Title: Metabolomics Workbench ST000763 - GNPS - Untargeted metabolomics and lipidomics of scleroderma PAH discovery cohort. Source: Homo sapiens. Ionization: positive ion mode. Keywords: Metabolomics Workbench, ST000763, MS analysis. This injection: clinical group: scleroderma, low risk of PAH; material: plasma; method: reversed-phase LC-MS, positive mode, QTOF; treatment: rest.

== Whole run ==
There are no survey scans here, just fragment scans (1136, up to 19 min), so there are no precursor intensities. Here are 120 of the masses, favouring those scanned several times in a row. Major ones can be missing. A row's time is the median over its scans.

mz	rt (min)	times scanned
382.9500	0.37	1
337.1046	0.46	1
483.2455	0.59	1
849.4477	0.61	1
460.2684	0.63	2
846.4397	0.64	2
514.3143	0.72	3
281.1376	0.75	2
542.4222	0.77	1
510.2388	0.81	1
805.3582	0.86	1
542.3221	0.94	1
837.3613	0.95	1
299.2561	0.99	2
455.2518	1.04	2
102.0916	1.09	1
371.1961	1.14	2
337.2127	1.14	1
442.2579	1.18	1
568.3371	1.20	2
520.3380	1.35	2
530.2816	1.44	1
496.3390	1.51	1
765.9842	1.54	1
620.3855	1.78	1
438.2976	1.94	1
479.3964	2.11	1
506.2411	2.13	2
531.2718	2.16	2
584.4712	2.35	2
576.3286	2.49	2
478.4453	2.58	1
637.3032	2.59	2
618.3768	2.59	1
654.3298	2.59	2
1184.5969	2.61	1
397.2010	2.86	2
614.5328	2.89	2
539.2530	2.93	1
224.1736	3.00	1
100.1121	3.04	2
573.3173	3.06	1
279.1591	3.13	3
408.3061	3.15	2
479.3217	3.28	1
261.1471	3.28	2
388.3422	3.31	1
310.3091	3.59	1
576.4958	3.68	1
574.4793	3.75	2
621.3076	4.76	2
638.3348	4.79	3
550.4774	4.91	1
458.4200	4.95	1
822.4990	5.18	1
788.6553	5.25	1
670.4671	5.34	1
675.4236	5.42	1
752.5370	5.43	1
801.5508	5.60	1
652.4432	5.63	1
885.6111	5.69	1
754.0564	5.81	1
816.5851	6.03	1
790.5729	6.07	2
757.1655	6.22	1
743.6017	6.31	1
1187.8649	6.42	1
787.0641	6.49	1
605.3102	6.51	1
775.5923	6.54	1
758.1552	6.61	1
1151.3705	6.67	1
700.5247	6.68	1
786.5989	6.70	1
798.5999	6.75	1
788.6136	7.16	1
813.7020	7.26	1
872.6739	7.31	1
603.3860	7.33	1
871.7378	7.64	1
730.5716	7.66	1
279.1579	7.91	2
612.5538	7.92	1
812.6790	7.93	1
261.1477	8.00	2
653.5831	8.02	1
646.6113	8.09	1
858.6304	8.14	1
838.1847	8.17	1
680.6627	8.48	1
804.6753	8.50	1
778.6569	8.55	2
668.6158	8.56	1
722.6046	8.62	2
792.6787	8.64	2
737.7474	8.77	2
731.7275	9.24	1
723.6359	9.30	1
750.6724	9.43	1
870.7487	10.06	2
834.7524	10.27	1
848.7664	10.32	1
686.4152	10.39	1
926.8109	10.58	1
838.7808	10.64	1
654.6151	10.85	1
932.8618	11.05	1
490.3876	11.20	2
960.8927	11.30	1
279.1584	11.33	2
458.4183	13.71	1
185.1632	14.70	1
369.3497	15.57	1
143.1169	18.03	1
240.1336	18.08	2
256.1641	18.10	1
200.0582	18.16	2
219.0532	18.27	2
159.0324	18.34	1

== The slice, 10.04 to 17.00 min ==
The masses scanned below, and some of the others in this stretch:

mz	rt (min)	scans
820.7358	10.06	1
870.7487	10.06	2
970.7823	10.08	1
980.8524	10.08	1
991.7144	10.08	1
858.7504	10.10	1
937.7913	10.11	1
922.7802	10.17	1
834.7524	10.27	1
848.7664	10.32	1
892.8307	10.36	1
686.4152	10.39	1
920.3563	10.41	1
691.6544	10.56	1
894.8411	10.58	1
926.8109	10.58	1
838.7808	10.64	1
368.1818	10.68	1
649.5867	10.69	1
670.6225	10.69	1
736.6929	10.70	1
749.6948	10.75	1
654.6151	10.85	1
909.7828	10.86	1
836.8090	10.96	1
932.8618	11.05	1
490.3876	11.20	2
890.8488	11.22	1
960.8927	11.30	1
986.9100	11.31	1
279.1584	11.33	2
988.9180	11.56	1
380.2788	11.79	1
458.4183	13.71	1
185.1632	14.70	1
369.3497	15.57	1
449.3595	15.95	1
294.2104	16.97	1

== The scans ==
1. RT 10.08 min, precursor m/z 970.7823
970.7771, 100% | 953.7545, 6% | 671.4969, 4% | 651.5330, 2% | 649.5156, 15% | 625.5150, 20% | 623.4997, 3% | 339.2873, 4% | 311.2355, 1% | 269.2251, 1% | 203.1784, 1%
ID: Level 3: C63H100O6 | [M+NH4]+ | TG 60:11 or isomer. Compound class: triacylglycerol.
Fragment ions:
  970.7771 C63H104NO6+ precursor
  953.7545 C63H101O6+ (loss of NH3)
  651.5330 C43H71O4+
  649.5156 C43H69O4+
  339.2873 C21H39O3+
  311.2355 C22H31O+
  269.2251 C20H29+
  203.1784 C15H23+

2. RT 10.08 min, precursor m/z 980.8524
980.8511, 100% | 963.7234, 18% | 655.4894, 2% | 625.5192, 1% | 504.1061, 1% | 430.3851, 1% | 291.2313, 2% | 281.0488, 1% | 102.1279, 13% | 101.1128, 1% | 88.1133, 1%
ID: Best ion formula, uncertain: C63H112NO6+. What was isolated is the M+2 isotope of that ion.

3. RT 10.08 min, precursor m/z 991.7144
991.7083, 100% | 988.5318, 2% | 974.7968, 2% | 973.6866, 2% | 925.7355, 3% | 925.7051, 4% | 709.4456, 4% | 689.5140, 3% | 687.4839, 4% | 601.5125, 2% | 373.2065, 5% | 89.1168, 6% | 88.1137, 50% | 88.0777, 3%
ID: Elutes with scan 1, and together they fit one molecule, C63H100O6, as [M+NH4]+ there and [M+K]+ here. The ion is then C63H100KO6+.

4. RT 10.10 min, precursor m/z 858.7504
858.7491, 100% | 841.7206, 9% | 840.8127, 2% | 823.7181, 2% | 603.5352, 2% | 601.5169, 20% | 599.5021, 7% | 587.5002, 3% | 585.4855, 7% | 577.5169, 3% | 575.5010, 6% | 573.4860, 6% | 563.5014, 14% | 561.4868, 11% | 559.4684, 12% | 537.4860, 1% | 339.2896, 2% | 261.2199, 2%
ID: The ion is C54H100NO6+. Confidence 1.00. Class: Glycerolipids.
Fragment ions:
  858.7491 C54H100NO6+ precursor
  823.7181 C54H95O5+ (loss of H2O + NH3)
  603.5352 C39H71O4+
  601.5169 C39H69O4+
  599.5021 C39H67O4+
  587.5002 C38H67O4+
  585.4855 C38H65O4+
  577.5169 C37H69O4+
  575.5010 C37H67O4+
  573.4860 C37H65O4+
  563.5014 C36H67O4+
  561.4868 C36H65O4+
  537.4860 C34H65O4+
  339.2896 C21H39O3+
  261.2199 C18H29O+

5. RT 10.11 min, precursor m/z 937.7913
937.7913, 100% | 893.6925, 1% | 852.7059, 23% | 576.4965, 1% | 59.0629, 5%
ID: Best ion formula, uncertain: C59H105N2O6+. This ion alone may not settle the call. Confidence 0.79.
Fragment ions:
  937.7913 C59H105N2O6+ precursor
  852.7059 C54H94NO6+ (loss of C5H11N)
  576.4965 C36H66NO4+

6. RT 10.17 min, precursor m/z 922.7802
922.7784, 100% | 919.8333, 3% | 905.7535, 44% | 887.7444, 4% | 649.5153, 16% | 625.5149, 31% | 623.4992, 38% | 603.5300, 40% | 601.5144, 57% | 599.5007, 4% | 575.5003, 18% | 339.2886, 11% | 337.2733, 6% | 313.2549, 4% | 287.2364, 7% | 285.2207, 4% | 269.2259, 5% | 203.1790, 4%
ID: Precursor ion composition C59H104NO6+; no structure assigned.
Fragment ions:
  922.7784 C59H104NO6+ precursor
  887.7444 C59H99O5+ (loss of H2O + NH3)
  649.5153 C43H69O4+
  599.5007 C39H67O4+
  575.5003 C37H67O4+
  339.2886 C21H39O3+
  337.2733 C21H37O3+
  313.2549 C22H33O+
  287.2364 C20H31O+
  285.2207 C20H29O+
  269.2259 C20H29+
  203.1790 C15H23+

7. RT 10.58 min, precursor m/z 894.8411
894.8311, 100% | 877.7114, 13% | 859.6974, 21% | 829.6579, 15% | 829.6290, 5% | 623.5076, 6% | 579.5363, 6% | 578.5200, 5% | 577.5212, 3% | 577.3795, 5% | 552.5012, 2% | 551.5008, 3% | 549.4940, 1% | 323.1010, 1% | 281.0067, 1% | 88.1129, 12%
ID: Best ion formula, uncertain: C56H112NO6+. A better scan would help confirm this.

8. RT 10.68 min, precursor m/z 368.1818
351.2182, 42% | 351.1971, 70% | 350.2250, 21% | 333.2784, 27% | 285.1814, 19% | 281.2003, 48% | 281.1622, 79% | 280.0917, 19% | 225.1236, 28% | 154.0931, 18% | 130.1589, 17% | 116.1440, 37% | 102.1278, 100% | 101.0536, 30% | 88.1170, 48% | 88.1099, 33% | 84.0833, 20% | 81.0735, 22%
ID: By mass alone: 130.1589 C8H20N+, 116.1440 C7H18N+, 102.1278 C6H16N+.

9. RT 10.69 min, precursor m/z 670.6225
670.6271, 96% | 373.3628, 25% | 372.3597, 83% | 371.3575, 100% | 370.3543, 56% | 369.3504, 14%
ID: Ranked ion formulas (unconfirmed): C43H80N3O2+ 0.42.

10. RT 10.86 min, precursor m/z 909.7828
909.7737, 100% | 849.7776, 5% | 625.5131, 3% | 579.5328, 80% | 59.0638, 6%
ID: Best ion formula, uncertain: C57H106NaO6+.
Fragment ions:
  625.5131 C39H70NaO4+

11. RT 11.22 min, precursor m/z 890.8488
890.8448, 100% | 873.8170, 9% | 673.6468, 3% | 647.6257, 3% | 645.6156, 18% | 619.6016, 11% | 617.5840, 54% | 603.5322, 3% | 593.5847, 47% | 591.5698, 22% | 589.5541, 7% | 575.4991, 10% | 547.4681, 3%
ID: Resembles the [M+NH4]+ spectrum of TG 58:2 (m/z 960.8954); the precursor differs by -C4H6O. That gives C57H108O5 ([M+NH4]+). The link is tentative.
Fragment ions:
  890.8448 C57H112NO5+ precursor
  645.6156 C43H81O3+
  619.6016 C41H79O3+
  617.5840 C41H77O3+
  593.5847 C39H77O3+
  591.5698 C39H75O3+
  589.5541 C39H73O3+

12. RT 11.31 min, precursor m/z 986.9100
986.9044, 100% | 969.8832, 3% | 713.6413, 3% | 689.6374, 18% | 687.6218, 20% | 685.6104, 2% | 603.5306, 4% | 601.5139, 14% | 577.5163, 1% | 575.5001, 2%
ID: The ion is C63H120NO6+. A better scan would help confirm this.

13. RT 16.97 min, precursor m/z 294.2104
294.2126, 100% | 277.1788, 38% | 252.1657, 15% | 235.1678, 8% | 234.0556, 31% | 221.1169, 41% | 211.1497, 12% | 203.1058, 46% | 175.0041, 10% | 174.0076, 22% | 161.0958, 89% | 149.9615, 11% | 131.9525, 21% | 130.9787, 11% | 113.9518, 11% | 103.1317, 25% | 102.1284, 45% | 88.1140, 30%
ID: Neutral losses: C3H6 to 252.1657. By mass alone: 102.1284 C6H16N+.

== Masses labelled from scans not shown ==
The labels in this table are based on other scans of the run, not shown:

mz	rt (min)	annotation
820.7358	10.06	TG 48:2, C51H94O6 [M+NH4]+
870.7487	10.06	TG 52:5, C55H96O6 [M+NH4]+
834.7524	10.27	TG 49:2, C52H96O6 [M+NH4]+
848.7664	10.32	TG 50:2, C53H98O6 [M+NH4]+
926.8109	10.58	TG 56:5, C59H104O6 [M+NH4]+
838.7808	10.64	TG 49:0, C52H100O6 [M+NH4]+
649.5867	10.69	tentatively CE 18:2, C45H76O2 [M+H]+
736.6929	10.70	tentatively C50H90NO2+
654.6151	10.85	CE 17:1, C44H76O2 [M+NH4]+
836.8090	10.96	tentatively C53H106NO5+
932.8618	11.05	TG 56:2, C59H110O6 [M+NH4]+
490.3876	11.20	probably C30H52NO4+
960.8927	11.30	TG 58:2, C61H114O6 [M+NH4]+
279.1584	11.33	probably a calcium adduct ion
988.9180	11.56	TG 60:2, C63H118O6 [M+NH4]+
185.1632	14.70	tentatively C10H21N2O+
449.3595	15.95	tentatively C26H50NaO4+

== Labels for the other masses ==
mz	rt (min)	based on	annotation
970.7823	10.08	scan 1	tentatively TG 60:11 or an isomer, C63H100O6 [M+NH4]+
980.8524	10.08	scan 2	perhaps an isotope peak of C63H112NO6+
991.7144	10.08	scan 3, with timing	probably [M+K]+ of the molecule that gives 970.7823 (tentatively TG 60:11 or an isomer)
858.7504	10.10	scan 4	C54H100NO6+
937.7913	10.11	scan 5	tentatively C59H105N2O6+
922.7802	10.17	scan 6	C59H104NO6+
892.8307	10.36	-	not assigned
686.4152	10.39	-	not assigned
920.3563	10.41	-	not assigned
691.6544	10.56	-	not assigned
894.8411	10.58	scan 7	tentatively C56H112NO6+
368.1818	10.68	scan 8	not assigned
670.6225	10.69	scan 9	not assigned
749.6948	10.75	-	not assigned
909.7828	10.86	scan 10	tentatively C57H106NaO6+
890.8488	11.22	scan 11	probably C57H108O5 [M+NH4]+
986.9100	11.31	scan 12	probably C63H120NO6+
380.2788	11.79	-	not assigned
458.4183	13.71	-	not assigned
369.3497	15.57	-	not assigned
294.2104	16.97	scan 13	not assigned

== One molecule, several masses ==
- At 10.08 min, 2 masses probably come from one molecule, tentatively TG 60:11 or an isomer (C63H100O6): 970.7823 [M+NH4]+ and 991.7144 [M+K]+.